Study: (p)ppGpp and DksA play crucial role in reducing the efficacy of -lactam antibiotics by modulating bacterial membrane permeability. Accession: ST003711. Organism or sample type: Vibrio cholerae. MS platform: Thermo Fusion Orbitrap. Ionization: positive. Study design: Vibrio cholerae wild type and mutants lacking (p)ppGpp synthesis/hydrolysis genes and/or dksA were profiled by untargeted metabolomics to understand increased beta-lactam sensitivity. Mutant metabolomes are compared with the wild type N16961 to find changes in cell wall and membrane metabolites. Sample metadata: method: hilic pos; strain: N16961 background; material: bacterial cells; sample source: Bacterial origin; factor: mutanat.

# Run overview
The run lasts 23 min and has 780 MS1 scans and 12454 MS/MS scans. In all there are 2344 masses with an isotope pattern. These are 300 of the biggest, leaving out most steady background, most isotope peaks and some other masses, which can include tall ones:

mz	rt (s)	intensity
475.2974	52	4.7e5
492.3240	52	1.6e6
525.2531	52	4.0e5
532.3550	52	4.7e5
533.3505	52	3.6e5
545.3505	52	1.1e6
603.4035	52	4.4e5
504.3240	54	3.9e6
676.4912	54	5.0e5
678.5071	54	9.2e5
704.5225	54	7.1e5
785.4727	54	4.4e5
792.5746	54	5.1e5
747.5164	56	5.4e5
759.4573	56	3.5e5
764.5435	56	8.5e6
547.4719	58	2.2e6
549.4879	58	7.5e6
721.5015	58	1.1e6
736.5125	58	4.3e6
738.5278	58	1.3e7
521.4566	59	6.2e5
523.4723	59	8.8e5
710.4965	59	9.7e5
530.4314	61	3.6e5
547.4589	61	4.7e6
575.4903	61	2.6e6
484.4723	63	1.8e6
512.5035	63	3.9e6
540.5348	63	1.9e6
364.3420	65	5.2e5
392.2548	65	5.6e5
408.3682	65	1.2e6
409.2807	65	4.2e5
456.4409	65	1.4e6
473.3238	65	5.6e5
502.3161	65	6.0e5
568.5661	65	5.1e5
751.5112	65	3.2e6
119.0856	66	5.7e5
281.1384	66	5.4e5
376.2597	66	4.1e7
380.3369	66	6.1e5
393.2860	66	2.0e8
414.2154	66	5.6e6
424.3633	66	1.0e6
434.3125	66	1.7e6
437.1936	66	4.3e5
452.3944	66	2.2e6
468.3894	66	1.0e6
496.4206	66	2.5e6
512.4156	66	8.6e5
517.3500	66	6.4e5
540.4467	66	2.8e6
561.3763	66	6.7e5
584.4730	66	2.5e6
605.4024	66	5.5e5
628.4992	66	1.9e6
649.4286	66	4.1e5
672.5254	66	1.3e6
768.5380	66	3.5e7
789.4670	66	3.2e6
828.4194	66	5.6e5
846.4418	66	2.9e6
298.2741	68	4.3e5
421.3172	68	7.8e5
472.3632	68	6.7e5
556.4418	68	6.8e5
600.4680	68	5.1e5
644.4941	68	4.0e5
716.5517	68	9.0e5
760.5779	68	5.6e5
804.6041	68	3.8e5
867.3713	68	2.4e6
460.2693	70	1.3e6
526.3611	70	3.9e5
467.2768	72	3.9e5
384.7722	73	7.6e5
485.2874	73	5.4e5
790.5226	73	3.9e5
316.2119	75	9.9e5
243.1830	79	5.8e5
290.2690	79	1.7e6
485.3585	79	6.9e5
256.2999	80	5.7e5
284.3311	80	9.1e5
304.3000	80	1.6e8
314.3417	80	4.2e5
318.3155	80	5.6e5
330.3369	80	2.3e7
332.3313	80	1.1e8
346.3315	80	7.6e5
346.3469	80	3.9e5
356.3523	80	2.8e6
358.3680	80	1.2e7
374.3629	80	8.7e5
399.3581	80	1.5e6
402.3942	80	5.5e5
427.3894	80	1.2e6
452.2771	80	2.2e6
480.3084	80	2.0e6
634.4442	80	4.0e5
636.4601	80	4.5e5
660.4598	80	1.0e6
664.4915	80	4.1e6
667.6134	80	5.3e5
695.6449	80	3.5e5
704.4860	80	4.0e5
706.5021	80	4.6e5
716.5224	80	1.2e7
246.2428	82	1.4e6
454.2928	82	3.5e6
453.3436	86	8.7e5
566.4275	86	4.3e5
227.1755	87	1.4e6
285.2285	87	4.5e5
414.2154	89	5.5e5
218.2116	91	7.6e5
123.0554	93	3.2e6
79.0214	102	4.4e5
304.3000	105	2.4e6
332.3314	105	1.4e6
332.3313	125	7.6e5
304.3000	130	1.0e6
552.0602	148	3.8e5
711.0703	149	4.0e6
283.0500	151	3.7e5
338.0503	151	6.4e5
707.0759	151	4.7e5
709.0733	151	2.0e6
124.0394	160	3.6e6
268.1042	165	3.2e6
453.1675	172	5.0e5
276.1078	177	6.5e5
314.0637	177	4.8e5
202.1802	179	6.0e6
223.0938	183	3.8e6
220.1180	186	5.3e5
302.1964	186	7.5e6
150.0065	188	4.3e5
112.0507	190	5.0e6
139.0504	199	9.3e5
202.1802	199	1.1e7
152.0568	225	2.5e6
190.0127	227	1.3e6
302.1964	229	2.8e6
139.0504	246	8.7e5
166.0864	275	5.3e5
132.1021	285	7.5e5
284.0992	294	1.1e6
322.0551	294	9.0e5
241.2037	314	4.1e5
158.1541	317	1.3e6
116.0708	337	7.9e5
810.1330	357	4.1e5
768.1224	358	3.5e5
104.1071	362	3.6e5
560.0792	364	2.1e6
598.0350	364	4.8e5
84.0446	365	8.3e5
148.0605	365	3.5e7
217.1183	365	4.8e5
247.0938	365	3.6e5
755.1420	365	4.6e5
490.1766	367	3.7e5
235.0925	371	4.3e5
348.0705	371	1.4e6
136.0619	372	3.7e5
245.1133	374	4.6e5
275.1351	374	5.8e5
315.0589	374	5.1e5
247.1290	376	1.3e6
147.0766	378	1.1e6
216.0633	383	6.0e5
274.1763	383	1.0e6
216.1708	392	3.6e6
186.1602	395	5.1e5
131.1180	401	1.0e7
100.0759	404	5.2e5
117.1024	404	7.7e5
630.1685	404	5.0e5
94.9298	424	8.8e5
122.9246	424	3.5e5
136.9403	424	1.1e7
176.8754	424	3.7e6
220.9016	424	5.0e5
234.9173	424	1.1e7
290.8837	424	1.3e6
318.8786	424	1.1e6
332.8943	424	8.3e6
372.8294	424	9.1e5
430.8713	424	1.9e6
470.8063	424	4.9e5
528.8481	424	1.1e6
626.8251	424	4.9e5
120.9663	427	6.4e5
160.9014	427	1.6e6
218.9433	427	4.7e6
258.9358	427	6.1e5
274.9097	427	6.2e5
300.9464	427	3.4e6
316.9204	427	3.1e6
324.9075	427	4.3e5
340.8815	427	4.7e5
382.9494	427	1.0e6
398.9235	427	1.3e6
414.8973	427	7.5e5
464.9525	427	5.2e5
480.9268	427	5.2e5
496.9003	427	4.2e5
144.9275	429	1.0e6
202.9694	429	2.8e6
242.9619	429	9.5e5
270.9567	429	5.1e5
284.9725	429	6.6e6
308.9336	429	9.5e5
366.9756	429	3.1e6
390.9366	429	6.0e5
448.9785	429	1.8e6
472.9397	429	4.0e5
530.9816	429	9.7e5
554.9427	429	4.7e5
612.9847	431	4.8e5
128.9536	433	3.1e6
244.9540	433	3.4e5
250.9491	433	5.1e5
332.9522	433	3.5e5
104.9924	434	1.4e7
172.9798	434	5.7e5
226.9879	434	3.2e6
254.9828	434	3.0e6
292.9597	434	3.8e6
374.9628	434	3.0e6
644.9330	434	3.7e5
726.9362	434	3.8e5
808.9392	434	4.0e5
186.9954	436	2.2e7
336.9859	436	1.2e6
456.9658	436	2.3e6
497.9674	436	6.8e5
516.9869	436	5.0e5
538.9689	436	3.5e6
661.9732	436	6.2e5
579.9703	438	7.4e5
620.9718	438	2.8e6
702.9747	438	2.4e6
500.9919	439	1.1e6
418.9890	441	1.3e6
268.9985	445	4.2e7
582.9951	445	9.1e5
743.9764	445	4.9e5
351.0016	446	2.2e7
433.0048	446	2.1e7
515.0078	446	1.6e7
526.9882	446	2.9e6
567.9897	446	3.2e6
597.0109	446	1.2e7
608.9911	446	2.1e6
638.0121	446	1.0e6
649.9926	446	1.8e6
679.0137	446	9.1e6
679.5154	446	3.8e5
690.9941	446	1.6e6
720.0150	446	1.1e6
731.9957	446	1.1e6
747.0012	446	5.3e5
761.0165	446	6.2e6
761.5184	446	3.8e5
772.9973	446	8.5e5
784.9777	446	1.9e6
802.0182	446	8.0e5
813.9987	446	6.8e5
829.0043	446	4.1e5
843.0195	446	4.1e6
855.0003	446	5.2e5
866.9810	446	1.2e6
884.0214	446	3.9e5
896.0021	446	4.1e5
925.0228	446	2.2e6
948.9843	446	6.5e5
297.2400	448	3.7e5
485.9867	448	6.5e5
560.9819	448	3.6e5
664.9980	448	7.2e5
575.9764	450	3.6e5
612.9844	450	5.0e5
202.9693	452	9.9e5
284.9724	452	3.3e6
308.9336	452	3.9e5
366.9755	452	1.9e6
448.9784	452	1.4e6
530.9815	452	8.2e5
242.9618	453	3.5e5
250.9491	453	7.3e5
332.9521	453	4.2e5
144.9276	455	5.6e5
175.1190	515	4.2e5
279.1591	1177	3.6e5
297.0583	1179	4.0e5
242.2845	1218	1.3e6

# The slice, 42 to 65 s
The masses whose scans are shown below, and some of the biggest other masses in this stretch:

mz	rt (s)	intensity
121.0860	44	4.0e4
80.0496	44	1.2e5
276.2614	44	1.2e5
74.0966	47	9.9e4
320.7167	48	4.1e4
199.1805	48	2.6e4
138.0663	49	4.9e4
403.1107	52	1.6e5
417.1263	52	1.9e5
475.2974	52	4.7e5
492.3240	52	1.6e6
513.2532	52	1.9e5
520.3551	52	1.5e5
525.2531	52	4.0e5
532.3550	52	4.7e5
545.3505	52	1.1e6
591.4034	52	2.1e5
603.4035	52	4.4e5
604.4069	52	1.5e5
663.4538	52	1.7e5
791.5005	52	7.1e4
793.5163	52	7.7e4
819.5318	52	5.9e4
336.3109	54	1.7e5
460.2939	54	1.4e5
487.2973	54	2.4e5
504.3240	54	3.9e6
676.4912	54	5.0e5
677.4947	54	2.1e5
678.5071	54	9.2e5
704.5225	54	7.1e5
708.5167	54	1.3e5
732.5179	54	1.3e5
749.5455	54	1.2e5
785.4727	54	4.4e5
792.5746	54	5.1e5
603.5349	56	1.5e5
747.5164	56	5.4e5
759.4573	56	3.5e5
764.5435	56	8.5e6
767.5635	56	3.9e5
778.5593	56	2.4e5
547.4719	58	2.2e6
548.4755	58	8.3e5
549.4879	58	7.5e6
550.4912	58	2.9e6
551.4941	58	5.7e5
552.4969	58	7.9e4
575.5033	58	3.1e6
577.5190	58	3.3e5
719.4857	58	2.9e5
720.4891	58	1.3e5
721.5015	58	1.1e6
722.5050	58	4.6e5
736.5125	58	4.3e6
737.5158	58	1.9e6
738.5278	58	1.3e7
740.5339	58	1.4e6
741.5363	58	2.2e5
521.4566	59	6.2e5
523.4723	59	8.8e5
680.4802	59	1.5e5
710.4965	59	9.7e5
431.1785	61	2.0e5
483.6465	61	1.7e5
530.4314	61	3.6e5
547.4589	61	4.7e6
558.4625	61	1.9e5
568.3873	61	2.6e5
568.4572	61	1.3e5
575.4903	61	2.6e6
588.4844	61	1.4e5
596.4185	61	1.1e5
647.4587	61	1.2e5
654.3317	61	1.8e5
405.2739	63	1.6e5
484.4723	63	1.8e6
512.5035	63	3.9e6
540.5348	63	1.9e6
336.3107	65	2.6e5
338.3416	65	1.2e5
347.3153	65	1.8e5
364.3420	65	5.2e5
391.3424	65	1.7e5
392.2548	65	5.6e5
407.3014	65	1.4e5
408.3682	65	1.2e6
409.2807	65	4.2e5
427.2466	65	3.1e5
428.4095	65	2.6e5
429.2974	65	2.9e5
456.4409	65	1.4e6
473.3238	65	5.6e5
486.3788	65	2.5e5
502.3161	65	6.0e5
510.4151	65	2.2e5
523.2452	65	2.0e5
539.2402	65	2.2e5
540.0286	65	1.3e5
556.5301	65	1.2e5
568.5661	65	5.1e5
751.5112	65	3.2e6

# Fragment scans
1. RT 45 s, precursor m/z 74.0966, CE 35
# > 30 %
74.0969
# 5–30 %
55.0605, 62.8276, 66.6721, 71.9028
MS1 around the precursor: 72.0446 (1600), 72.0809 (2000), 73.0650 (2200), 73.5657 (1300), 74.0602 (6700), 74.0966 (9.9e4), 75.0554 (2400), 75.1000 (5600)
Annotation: Ion formula probably C4H12N+. Possibly formed in the source.

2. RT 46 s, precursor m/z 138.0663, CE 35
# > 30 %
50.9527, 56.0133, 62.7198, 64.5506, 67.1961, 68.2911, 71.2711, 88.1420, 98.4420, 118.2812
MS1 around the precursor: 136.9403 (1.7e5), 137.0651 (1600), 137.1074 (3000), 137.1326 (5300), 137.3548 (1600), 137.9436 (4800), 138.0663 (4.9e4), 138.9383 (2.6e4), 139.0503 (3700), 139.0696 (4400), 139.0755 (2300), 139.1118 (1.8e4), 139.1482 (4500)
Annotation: The ion is C6H8N3O+. A better scan would help confirm this. Much of the strong signal is not assigned to this ion.

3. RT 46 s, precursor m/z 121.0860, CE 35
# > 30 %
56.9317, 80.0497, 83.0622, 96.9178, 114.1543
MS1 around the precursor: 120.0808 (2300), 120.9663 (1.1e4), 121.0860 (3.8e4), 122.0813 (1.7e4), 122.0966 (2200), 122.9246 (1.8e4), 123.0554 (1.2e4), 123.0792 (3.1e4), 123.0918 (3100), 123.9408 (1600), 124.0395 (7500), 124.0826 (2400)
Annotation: C5H13O3+; most likely C5H12O3 as [M+H]+. No structure assigned. Much of the strong signal is not assigned to this ion.

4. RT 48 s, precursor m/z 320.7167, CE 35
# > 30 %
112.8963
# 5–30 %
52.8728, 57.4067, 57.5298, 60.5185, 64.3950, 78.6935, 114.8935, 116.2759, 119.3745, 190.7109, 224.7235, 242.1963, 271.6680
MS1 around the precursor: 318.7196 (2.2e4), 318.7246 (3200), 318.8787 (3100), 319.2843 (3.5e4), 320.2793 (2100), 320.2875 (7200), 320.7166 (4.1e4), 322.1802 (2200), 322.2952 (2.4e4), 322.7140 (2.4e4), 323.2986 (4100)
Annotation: Likely inorganic or metal-containing ion. A better scan would help confirm this. Estimated probability 0.78.

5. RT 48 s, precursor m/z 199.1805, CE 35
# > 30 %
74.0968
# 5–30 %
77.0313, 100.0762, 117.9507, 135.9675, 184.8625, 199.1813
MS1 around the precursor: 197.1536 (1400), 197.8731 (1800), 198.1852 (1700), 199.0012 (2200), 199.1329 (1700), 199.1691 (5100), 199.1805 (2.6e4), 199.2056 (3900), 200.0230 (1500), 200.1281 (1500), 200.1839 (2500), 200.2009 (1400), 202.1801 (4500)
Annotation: C11H23N2O+; most likely C11H22N2O as [M+H]+. No structure assigned. Estimated probability 0.89. Likely class: Organic carbonic acids and derivatives. A better scan would help confirm this.
Peaks: 199.1813: precursor; 100.0762: C5H10NO+ (loss of C6H13N); 74.0968: C4H12N+
Structure candidates for C11H22N2O [M+H]+, most likely first: 3-cyclohexyl-1,1-diethylurea, CCN(CC)C(=O)NC1CCCCC1 (0.18); none of these (0.82)

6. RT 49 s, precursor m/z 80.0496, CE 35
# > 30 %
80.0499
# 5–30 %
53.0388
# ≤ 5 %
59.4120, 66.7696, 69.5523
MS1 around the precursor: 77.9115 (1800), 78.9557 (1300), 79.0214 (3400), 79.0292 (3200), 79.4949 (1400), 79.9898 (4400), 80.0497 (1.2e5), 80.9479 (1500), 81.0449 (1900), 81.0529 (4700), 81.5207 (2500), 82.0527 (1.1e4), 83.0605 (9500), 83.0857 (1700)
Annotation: The ion is C5H6N+. A better scan would help confirm this. Estimated probability 0.98.
Peaks: 80.0499: precursor; 53.0388: C4H5+ (loss of HCN)

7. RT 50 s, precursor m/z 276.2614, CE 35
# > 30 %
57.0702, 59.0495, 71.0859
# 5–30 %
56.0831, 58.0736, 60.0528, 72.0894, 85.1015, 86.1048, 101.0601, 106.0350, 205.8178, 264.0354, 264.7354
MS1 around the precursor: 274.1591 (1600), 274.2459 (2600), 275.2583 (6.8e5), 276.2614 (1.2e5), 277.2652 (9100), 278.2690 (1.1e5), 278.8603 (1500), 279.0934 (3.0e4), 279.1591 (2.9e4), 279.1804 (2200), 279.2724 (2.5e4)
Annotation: C16H35O3+; most likely C16H34O3 as [M+H]+. No structure assigned. The selected precursor is its M+1 isotope peak. Estimated probability 0.91.

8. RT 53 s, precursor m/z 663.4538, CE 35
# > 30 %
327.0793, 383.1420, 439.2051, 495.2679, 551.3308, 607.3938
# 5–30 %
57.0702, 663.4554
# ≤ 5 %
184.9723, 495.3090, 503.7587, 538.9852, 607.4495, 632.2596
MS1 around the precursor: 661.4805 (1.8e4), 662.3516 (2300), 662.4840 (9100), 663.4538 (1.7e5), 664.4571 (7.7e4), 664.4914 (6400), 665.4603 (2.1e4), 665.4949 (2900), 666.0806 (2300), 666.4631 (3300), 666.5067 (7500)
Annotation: The ion is C42H64O4P+. Estimated probability 1.00. Likely class: Organic phosphoric acids and derivatives.
Peaks: 663.4554: precursor; 607.3938: C38H56O4P+ (loss of C4H8); 551.3308: C34H48O4P+; 495.2679: C30H40O4P+; 439.2051: C26H32O4P+; 383.1420: C22H24O4P+; 327.0793: C18H16O4P+; 57.0702: C4H9+

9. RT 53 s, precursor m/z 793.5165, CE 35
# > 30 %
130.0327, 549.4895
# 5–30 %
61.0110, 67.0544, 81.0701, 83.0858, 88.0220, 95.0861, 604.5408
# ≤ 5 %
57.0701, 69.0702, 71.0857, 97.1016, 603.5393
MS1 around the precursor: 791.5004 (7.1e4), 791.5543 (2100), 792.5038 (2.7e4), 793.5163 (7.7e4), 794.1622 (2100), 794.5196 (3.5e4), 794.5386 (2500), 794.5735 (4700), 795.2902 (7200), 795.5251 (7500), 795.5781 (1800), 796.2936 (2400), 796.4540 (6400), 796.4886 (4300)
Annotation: No confident match or formula.

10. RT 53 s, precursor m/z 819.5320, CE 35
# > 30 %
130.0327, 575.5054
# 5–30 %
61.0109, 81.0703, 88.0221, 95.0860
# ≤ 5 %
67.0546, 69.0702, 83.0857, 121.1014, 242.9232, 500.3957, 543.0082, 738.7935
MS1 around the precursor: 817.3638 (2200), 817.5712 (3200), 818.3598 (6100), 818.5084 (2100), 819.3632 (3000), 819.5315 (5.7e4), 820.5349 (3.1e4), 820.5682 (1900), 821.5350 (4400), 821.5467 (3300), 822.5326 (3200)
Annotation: Unassigned.

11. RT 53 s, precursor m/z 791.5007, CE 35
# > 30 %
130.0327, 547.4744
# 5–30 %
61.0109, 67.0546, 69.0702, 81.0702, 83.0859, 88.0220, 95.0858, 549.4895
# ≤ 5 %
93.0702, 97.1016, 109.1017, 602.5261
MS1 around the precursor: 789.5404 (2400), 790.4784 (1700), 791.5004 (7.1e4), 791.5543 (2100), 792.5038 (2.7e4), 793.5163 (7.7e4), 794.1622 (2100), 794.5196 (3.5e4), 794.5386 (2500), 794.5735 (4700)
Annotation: No annotation.

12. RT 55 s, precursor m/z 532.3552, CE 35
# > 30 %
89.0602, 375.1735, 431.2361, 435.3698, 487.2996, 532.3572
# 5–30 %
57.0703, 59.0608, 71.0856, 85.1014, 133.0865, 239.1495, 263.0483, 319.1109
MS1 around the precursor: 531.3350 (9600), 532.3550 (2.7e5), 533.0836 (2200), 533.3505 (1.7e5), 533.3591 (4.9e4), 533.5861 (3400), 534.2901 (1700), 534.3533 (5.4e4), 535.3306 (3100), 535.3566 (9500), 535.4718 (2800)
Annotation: Mass differences fit C2H7N to 487.2996.

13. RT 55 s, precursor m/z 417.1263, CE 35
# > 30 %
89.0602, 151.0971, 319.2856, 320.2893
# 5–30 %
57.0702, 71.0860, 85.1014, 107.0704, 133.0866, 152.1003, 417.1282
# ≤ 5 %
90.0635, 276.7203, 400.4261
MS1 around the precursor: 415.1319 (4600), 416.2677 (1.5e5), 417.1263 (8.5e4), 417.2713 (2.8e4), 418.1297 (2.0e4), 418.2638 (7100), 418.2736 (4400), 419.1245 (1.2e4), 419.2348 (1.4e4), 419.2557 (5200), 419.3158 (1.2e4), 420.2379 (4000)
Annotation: No confident match or formula.

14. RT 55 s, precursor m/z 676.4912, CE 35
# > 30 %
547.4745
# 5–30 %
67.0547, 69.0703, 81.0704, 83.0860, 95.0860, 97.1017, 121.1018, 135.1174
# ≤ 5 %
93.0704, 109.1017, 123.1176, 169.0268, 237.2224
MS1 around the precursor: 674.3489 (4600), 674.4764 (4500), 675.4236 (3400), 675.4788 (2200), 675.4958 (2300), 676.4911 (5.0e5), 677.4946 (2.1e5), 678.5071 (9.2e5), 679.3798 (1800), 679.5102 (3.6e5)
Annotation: The ion is C36H71NO8P+. Estimated probability 0.97. Likely class: Glycerophospholipids.
Peaks: 547.4745: C35H63O4+; 237.2224: C16H29O+; 169.0268: C4H10O5P+; 135.1174: C10H15+; 121.1018: C9H13+; 97.1017: C7H13+; 95.0860: C7H11+; 93.0704: C7H9+; 83.0860: C6H11+; 81.0704: C6H9+; 69.0703: C5H9+; 67.0547: C5H7+

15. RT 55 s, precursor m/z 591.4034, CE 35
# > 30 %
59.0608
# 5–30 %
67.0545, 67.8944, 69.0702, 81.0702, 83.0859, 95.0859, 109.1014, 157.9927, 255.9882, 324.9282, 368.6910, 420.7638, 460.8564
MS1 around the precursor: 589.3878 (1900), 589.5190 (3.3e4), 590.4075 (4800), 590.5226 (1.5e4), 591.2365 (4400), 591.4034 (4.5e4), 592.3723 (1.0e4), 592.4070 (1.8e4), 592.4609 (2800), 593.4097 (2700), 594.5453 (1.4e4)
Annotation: No annotation.

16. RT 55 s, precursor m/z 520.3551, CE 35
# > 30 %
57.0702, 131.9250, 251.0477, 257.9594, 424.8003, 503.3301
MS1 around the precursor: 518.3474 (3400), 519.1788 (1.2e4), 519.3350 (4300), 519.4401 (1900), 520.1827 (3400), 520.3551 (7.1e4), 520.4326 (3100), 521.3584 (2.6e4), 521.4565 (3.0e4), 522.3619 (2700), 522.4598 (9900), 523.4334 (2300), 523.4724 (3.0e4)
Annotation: Tentatively bis(4-nonylphenyl) hydrogen phosphate, CCCCCCCCCc1ccc(OP(=O)(O)Oc2ccc(CCCCCCCCC)cc2)cc1 (C30H47O4P, [M+NH4]+). Estimated probability 0.57.
Peaks: 503.3301: C30H48O4P+ (loss of NH3); 251.0477: C12H12O4P+; 57.0702: C4H9+
Structure candidates for C30H47O4P [M+NH4]+, most likely first: bis(4-nonylphenyl) hydrogen phosphate, CCCCCCCCCc1ccc(OP(=O)(O)Oc2ccc(CCCCCCCCC)cc2)cc1 (0.57); none of these (0.43)

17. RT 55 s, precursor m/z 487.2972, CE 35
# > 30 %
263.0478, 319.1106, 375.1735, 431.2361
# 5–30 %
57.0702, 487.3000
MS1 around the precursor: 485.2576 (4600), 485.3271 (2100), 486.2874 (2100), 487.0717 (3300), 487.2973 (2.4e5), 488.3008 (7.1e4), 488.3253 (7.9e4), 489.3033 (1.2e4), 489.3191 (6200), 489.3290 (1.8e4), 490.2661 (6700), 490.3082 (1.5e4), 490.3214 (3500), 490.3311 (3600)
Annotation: Tentatively CC(C)(C)c1cc2c(c(C(C)(C)C)c1)OP(=O)(O)Oc1c(cc(C(C)(C)C)cc1C(C)(C)C)C2 (C29H43O4P, [M+H]+). Estimated probability 0.54. Likely class: Organic phosphoric acids and derivatives.
Peaks: 487.3000: precursor; 431.2361: C25H36O4P+ (loss of C4H8); 375.1735: C21H28O4P+; 319.1106: C17H20O4P+; 263.0478: C13H12O4P+; 57.0702: C4H9+
Structure candidates for C29H43O4P [M+H]+, most likely first: CC(C)(C)c1cc2c(c(C(C)(C)C)c1)OP(=O)(O)Oc1c(cc(C(C)(C)C)cc1C(C)(C)C)C2 (0.54); CC(C)(C)c1ccc2c(C(C)(C)C)c1Cc1c(C(C)(C)C)ccc(c1C(C)(C)C)OP(=O)(O)O2 (0.04); COP1(=O)Oc2c(cc(C(C)(C)C)cc2C(C)(C)C)-c2cc(C(C)(C)C)cc(C(C)(C)C)c2O1 (0.04); CC(C)(C)c1cc2c(c(C(C)(C)C)c1)Cc1c(cc(C(C)(C)C)cc1C(C)(C)C)OP(=O)(O)O2 (0.04); none of these (0.34)

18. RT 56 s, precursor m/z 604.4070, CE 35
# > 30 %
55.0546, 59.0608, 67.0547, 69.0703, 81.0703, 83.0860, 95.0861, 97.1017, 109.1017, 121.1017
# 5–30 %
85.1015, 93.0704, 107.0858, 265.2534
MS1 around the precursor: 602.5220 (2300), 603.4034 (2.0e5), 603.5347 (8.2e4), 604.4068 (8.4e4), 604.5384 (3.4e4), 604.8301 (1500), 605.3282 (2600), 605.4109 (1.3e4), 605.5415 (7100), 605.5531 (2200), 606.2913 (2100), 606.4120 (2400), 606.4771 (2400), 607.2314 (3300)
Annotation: Ion formula probably C31H58NO10+. This spectrum alone may not be enough to confirm it. Estimated probability 0.62.
Peaks: 265.2534: C18H33O+; 121.1017: C9H13+; 109.1017: C8H13+; 107.0858: C8H11+; 97.1017: C7H13+; 95.0861: C7H11+; 93.0704: C7H9+; 85.1015: C6H13+; 83.0860: C6H11+; 81.0703: C6H9+; 69.0703: C5H9+; 67.0547: C5H7+; 55.0546: C4H7+
Structure candidates for C31H54O10 [M+NH4]+, most likely first: CCCCCCCCCc1ccc(OCCOCCOCCOCCOCCOCCOCCOCC(=O)O)cc1 (0.38); none of these (0.62)

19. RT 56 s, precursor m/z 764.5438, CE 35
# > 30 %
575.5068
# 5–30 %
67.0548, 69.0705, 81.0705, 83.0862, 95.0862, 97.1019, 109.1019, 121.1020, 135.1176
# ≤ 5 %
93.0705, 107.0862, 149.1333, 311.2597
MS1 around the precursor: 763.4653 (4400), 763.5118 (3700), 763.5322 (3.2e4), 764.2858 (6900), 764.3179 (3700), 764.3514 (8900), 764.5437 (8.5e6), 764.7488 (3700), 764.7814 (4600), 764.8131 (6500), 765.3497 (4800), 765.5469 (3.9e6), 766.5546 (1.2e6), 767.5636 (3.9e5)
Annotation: phosphatidylglycerol (or its isomer BMP); PG 34:2; C40H75O10P; [M+NH4]+.
Peaks: 575.5068: C37H67O4+; 135.1176: C10H15+; 121.1020: C9H13+; 109.1019: C8H13+; 97.1019: C7H13+; 95.0862: C7H11+; 93.0705: C7H9+; 83.0862: C6H11+; 81.0705: C6H9+; 69.0705: C5H9+; 67.0548: C5H7+

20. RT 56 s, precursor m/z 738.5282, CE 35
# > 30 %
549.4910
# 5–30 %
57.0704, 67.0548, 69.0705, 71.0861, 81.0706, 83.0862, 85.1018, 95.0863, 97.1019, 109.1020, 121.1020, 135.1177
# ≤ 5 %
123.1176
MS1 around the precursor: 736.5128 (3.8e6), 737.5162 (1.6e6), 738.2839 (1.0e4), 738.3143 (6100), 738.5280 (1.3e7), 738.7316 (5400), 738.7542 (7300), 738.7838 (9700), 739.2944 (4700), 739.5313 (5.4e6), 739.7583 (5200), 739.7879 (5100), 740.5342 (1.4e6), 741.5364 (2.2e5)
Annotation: phosphatidylglycerol (or its isomer BMP); PG 32:1; C38H73O10P; [M+NH4]+.
Peaks: 549.4910: C35H65O4+; 135.1177: C10H15+; 123.1176: C9H15+; 121.1020: C9H13+; 109.1020: C8H13+; 97.1019: C7H13+; 95.0863: C7H11+; 85.1018: C6H13+; 83.0862: C6H11+; 81.0706: C6H9+; 71.0861: C5H11+; 69.0705: C5H9+; 67.0548: C5H7+; 57.0704: C4H9+

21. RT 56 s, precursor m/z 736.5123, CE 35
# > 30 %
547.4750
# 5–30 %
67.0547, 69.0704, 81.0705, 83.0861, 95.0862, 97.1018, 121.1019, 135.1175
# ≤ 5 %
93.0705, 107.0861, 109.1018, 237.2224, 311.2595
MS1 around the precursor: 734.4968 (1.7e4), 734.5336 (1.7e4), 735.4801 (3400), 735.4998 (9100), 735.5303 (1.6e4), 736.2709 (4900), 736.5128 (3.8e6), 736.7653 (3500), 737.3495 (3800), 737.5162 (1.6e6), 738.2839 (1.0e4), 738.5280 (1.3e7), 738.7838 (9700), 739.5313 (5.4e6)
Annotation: Fragments are those of a phosphatidylglycerol (or its isomer BMP). Mass fits PG 32:2, C38H71O10P, as [M+NH4]+.
Peaks: 547.4750: C35H63O4+; 311.2595: C19H35O3+; 237.2224: C16H29O+; 135.1175: C10H15+; 121.1019: C9H13+; 109.1018: C8H13+; 97.1018: C7H13+; 95.0862: C7H11+; 93.0705: C7H9+; 83.0861: C6H11+; 81.0705: C6H9+; 69.0704: C5H9+; 67.0547: C5H7+

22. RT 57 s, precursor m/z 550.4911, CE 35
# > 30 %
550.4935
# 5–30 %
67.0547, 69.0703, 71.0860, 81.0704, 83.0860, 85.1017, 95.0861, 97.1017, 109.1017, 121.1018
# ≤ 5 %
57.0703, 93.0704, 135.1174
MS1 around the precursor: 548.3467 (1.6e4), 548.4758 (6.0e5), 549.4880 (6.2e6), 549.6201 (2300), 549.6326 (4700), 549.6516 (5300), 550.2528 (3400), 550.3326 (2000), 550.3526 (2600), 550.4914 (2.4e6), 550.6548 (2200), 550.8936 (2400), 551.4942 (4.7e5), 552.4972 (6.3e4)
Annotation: Ion formula probably C35H65O4+.

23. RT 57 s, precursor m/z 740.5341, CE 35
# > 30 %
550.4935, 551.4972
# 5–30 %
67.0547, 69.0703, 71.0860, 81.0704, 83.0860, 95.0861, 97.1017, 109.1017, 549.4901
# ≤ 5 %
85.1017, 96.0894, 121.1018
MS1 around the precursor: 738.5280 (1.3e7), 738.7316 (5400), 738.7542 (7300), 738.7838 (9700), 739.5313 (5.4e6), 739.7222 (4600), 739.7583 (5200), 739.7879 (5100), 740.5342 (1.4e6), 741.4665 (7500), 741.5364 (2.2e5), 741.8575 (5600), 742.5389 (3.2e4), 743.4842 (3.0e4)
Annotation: Ion formula probably C38H77NO10P+.

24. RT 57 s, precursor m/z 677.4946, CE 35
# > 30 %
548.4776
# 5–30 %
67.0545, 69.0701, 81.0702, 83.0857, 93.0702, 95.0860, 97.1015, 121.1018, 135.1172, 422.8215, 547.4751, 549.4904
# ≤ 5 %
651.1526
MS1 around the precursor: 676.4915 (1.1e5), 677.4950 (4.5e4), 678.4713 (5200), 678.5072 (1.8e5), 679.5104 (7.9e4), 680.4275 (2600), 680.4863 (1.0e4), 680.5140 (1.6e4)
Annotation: The ion is C36H71NO8P+. The selected precursor is its M+1 isotope peak.

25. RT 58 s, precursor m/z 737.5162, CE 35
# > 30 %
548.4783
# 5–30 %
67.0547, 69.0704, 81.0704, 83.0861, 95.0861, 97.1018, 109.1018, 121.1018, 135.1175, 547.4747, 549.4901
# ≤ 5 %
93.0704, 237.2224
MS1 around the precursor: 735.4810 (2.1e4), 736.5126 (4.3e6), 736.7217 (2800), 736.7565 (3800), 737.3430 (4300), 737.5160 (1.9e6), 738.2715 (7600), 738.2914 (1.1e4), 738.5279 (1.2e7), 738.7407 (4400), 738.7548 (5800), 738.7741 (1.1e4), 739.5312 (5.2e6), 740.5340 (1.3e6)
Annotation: The ion is C38H75NO10P+. The selected precursor is its M+1 isotope peak.

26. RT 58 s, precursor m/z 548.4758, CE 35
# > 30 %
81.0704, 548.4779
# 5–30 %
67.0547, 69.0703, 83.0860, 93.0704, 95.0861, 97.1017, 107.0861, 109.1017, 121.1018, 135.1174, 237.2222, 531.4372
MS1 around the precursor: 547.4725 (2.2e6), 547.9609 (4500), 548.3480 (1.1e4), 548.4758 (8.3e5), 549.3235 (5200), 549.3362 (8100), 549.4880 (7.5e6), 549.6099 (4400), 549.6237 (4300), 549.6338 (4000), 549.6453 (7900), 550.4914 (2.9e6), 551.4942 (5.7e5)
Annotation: Ion formula probably C35H63O4+.

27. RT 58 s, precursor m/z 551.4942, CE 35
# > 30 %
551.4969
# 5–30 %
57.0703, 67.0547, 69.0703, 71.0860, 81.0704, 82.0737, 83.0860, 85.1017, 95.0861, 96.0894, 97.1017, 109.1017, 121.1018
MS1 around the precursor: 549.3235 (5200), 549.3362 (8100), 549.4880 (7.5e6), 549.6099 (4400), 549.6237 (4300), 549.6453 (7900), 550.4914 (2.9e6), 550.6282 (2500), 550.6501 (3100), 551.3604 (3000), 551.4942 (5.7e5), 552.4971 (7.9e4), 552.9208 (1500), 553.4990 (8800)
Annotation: Ion formula probably C35H65O4+.

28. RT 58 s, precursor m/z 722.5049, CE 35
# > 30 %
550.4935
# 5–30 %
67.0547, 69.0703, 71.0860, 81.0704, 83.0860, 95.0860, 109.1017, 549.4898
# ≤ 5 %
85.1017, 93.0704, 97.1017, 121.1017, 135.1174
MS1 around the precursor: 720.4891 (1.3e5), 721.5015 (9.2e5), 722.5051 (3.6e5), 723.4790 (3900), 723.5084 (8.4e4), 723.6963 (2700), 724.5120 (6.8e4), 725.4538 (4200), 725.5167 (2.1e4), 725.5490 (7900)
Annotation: The ion is C38H74O10P+. The selected precursor is its M+1 isotope peak.

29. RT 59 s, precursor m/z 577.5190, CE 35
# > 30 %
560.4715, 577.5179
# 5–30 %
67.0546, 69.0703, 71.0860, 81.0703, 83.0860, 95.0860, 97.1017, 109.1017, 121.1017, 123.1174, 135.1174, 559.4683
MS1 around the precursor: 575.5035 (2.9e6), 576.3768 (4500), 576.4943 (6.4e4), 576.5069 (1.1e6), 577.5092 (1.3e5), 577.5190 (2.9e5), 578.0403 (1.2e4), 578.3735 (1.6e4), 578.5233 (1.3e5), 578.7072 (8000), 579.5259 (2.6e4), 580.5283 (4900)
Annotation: No confident match or formula.

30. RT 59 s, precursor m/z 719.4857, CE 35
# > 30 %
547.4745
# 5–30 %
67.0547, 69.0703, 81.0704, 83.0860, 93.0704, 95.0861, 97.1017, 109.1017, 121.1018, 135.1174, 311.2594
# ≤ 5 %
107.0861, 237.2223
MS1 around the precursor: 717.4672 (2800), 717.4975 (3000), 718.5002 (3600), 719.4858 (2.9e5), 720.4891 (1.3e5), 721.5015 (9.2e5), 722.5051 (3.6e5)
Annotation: Elutes with scan 21, and together they fit one molecule, C38H71O10P, as [M+NH4]+ there and [M+H]+ here. The ion is then C38H72O10P+.
Peaks: 547.4745: C35H63O4+; 311.2594: C19H35O3+; 237.2223: C16H29O+; 135.1174: C10H15+; 121.1018: C9H13+; 109.1017: C8H13+; 97.1017: C7H13+; 95.0861: C7H11+; 93.0704: C7H9+; 83.0860: C6H11+; 81.0704: C6H9+; 69.0703: C5H9+; 67.0547: C5H7+

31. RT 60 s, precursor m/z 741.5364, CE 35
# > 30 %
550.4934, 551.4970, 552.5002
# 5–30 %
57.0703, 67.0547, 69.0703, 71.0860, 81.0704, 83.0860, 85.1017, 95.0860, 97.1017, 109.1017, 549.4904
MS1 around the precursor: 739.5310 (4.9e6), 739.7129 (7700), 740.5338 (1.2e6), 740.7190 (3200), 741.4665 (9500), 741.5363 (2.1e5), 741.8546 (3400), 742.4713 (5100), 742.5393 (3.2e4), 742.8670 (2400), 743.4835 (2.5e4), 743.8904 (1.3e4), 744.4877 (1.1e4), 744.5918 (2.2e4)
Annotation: Unassigned.

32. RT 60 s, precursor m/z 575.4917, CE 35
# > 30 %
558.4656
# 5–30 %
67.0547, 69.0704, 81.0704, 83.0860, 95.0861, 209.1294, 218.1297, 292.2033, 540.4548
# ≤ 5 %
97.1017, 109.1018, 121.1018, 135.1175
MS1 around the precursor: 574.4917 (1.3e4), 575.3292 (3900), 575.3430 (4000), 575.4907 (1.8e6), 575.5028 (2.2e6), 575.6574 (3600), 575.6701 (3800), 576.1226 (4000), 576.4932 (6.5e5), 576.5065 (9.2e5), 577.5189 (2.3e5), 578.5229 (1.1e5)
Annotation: C34H63N4O3+; most likely C34H59N3O3 as [M+NH4]+. No structure assigned. Estimated probability 0.80. The spectrum may be mixed.
Peaks: 558.4656: C34H60N3O3+ (loss of NH3); 540.4548: C34H58N3O2+ (loss of H2O + NH3); 292.2033: C16H26N3O2+; 218.1297: C12H16N3O+; 209.1294: C11H17N2O2+; 121.1018: C9H13+; 97.1017: C7H13+; 95.0861: C7H11+; 83.0860: C6H11+; 81.0704: C6H9+; 69.0704: C5H9+; 67.0547: C5H7+
Structure candidates for C34H59N3O3 [M+NH4]+, most likely first: CCCCCCCCCCCCCCCCCC(=O)Nc1cc(NC(=O)C(C)(C)C)cc(NC(=O)C(C)(C)C)c1 (in silico) (0.10); none of these (0.90)

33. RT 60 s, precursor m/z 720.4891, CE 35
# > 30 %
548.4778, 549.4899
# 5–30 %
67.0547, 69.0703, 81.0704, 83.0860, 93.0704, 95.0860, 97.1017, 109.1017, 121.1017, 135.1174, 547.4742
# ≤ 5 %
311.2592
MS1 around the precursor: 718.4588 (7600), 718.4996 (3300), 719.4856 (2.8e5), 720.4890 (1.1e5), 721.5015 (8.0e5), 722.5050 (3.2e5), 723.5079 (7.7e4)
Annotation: The ion is C38H72O10P+. Estimated probability 0.96. Likely class: Glycerophospholipids. The selected precursor is its M+1 isotope peak.

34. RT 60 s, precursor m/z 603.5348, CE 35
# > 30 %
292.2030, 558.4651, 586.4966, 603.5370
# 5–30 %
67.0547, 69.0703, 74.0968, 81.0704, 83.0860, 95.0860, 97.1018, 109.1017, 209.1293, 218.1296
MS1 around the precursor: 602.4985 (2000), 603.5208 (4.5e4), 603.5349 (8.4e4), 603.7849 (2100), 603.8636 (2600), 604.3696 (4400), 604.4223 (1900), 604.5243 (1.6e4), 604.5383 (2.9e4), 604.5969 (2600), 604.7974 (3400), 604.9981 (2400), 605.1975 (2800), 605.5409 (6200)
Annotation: The ion is C39H71O4+. A better scan would help confirm this.

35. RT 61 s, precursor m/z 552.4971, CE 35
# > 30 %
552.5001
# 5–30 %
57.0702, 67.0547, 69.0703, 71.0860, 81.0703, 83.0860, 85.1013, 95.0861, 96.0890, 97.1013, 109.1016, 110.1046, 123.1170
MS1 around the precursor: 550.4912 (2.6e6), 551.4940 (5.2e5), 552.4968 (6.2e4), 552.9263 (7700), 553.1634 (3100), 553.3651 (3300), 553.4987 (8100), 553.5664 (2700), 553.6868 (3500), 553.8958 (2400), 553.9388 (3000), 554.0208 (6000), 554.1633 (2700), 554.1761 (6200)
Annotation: Formula candidates: C34H66NO4+, score 0.38.

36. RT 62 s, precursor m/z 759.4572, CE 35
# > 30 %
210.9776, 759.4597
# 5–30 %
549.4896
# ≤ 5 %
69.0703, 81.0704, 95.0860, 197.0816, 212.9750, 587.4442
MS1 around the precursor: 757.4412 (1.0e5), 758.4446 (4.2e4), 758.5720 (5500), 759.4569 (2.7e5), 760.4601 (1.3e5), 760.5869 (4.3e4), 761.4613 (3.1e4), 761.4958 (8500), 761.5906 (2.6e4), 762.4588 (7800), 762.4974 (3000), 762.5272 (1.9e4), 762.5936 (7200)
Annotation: Appears at about the same time as scan 20, and the two masses fit one molecule, C38H73O10P, as [M+NH4]+ there and [M+K]+ here. The ion is then C38H73KO10P+.
Peaks: 759.4597: precursor; 549.4896: C35H65O4+; 210.9776: C3H9KO6P+

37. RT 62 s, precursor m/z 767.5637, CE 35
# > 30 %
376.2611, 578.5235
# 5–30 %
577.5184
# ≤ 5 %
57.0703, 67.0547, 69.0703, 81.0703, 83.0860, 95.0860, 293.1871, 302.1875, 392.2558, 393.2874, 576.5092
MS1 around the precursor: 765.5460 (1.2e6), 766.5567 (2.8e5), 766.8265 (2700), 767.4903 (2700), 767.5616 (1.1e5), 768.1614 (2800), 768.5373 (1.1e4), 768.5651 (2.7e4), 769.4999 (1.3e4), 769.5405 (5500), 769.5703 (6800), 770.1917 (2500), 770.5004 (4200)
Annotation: Ion formula probably C40H81NO10P+.

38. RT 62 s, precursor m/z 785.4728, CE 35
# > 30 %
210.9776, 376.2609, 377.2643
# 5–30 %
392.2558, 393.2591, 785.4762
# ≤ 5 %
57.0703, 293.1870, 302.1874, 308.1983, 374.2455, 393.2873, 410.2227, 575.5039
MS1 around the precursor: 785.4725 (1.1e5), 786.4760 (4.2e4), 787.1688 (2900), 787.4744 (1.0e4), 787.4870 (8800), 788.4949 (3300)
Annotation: Elutes with scan 19, and the two masses fit one molecule, C40H75O10P, as [M+NH4]+ there and [M+K]+ here. So this ion is probably C40H75KO10P+.
Peaks: 785.4762: precursor; 392.2558: C23H36O5+•; 376.2609: C23H36O4+•; 210.9776: C3H9KO6P+

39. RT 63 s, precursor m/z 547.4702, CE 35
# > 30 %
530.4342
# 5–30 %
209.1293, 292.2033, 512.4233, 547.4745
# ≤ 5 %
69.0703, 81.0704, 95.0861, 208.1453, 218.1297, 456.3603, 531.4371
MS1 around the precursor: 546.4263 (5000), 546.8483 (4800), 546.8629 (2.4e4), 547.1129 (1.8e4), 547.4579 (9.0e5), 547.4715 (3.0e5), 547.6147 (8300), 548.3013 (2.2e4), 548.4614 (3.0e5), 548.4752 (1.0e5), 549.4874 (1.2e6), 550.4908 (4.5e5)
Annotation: The ion is C35H63O4+. A better scan would help confirm this. The spectrum may be mixed.

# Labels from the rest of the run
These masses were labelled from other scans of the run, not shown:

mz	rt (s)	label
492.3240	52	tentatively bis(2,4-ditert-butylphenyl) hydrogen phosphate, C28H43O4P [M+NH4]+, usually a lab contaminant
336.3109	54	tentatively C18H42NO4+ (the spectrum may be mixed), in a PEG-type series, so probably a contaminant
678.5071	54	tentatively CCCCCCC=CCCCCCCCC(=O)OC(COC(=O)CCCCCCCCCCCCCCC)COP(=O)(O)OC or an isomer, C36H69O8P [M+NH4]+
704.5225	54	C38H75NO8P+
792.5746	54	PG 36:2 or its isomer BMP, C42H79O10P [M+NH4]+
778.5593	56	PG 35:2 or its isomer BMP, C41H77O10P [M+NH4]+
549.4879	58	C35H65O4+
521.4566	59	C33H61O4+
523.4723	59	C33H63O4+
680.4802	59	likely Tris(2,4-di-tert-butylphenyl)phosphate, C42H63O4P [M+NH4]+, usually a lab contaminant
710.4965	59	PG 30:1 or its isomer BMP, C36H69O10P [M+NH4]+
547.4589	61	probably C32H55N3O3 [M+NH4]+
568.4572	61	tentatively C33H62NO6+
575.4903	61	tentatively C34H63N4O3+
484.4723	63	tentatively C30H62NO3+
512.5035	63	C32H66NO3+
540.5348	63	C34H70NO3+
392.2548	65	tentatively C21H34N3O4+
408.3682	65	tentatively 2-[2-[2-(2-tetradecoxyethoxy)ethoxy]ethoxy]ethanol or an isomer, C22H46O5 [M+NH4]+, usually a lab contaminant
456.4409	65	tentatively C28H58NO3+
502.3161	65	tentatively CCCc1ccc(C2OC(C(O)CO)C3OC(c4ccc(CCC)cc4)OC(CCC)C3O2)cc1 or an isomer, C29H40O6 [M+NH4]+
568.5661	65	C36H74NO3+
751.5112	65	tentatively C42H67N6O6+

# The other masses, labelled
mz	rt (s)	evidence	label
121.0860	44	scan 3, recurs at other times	probably C5H12O3 [M+H]+ (the spectrum may be mixed) (perhaps background, or a peak's tail)
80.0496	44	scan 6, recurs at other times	probably C5H6N+ (perhaps background, or a peak's tail)
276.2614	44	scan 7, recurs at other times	perhaps an isotope peak of C16H35O3+ (perhaps background, or a peak's tail)
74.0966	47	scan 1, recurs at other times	tentatively C4H12N+ (perhaps background, or a peak's tail)
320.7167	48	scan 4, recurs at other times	probably an inorganic or metal-containing ion (perhaps background, or a peak's tail)
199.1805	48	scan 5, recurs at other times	probably C11H22N2O [M+H]+ (perhaps background, or a peak's tail)
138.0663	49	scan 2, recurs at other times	probably C6H8N3O+ (the spectrum may be mixed) (perhaps background, or a peak's tail)
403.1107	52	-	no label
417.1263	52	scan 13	no label
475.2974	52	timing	probably [M+H]+ of the molecule that gives 492.3240 (C28H43O4P), usually a lab contaminant
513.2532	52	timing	probably [M+K]+ of the molecule that gives 492.3240 (C28H43O4P), usually a lab contaminant
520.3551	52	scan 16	tentatively bis(4-nonylphenyl) hydrogen phosphate, C30H47O4P [M+NH4]+, usually a lab contaminant
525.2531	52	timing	probably [M+K]+ of the molecule that gives 487.2973 (C29H43O4P), usually a lab contaminant
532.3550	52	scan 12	no label
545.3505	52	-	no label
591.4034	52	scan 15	no label
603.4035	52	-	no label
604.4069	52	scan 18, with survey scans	probably an isotope peak of 603.4035, and not the ion that its scan alone suggests
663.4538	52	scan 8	C42H64O4P+
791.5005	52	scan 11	no label
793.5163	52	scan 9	no label
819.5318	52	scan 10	no label
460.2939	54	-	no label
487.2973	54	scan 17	tentatively CC(C)(C)c1cc2c(c(C(C)(C)C)c1)OP(=O)(O)Oc1c(cc(C(C)(C)C)cc1C(C)(C)C)C2, C29H43O4P [M+H]+, usually a lab contaminant
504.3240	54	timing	probably [M+NH4]+ of the molecule that gives 487.2973 (C29H43O4P), usually a lab contaminant
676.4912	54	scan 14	C36H71NO8P+
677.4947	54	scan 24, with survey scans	probably an isotope peak of 676.4912
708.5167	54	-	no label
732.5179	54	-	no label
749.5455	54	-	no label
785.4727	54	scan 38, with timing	probably [M+K]+ of the molecule that gives 764.5435 (PG 34:2 or its isomer BMP)
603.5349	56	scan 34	probably C39H71O4+
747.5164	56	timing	probably [M+H]+ of the molecule that gives 764.5435 (PG 34:2 or its isomer BMP)
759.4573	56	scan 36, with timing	probably [M+K]+ of the molecule that gives 738.5278 (PG 32:1 or its isomer BMP)
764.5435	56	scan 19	PG 34:2 or its isomer BMP, C40H75O10P [M+NH4]+
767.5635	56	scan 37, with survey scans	probably an isotope peak of 764.5435
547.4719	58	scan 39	probably C35H63O4+ (the spectrum may be mixed)
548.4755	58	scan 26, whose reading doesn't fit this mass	no label
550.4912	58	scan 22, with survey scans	probably an isotope peak of 549.4879
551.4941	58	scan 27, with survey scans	probably an isotope peak of 549.4879
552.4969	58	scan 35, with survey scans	probably an isotope peak of 549.4879
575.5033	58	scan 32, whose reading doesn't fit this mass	no label
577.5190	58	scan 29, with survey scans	probably an isotope peak of 575.5033
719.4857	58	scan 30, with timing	probably [M+H]+ of the molecule that gives 736.5125 (PG 32:2 or its isomer BMP)
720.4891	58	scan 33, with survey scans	probably an isotope peak of 719.4857
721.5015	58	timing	probably [M+H]+ of the molecule that gives 738.5278 (PG 32:1 or its isomer BMP)
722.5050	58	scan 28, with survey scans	probably an isotope peak of 721.5015
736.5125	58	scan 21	PG 32:2 or its isomer BMP, C38H71O10P [M+NH4]+
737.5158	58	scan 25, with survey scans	probably an isotope peak of 736.5125
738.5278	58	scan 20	PG 32:1 or its isomer BMP, C38H73O10P [M+NH4]+
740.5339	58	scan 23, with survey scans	probably an isotope peak of 738.5278
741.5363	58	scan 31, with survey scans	probably an isotope peak of 738.5278
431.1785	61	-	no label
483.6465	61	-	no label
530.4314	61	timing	probably [M+H]+ of the molecule that gives 547.4589 (C32H55N3O3)
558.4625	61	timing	probably [M+H]+ of the molecule that gives 575.4903 (tentatively C34H59N3O3)
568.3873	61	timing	probably [M+K]+ of the molecule that gives 547.4589 (C32H55N3O3)
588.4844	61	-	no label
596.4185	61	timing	probably [M+K]+ of the molecule that gives 575.4903 (tentatively C34H59N3O3)
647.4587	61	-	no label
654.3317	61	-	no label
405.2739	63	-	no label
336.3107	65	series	probably an ethoxylated polymer, in a series 44.026 Da apart in neutral mass
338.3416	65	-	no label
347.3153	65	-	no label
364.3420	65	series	probably an ethoxylated polymer, in a series 44.026 Da apart in neutral mass
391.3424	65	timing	probably [M+H]+ of the molecule that gives 408.3682 (C22H46O5), usually a lab contaminant
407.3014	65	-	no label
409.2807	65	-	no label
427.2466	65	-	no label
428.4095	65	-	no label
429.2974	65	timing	probably [M+K]+ of the molecule that gives 408.3682 (C22H46O5), usually a lab contaminant
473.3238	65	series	probably an ethoxylated polymer, in a series 44.026 Da apart in neutral mass
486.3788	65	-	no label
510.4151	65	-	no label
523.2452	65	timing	probably [M+K]+ of the molecule that gives 502.3161 (C29H40O6)
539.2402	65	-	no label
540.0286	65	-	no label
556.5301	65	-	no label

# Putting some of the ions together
- At 52 s, 3 masses probably come from one molecule, tentatively bis(2,4-ditert-butylphenyl) hydrogen phosphate (C28H43O4P), usually a lab contaminant: 492.3240 [M+NH4]+, 475.2974 [M+H]+ and 513.2532 [M+K]+.
- At 54 s, 3 masses probably come from one molecule, tentatively CC(C)(C)c1cc2c(c(C(C)(C)C)c1)OP(=O)(O)Oc1c(cc(C(C)(C)C)cc1C(C)(C)C)C2 (C29H43O4P), usually a lab contaminant: 487.2973 [M+H]+, 504.3240 [M+NH4]+ and 525.2531 [M+K]+.
- At 56 s, 3 masses probably come from one molecule, PG 34:2 or its isomer BMP (C40H75O10P): 764.5435 [M+NH4]+, 747.5164 [M+H]+ and 785.4727 [M+K]+.
- At 58 s, 3 masses probably come from one molecule, PG 32:1 or its isomer BMP (C38H73O10P): 738.5278 [M+NH4]+, 721.5015 [M+H]+ and 759.4573 [M+K]+.
- At 58 s, 2 masses probably come from one molecule, PG 32:2 or its isomer BMP (C38H71O10P): 736.5125 [M+NH4]+ and 719.4857 [M+H]+.
- At 61 s, 3 masses probably come from one molecule, C32H55N3O3: 547.4589 [M+NH4]+, 530.4314 [M+H]+ and 568.3873 [M+K]+.
- At 61 s, 3 masses probably come from one molecule, C34H59N3O3: 575.4903 [M+NH4]+, 558.4625 [M+H]+ and 596.4185 [M+K]+.
- At 65 s, 3 masses probably come from one molecule, tentatively 2-[2-[2-(2-tetradecoxyethoxy)ethoxy]ethoxy]ethanol or an isomer (C22H46O5), usually a lab contaminant: 408.3682 [M+NH4]+, 391.3424 [M+H]+ and 429.2974 [M+K]+.
- At 65 s, 2 masses probably come from one molecule, tentatively CCCc1ccc(C2OC(C(O)CO)C3OC(c4ccc(CCC)cc4)OC(CCC)C3O2)cc1 or an isomer (C29H40O6): 502.3161 [M+NH4]+ and 523.2452 [M+K]+.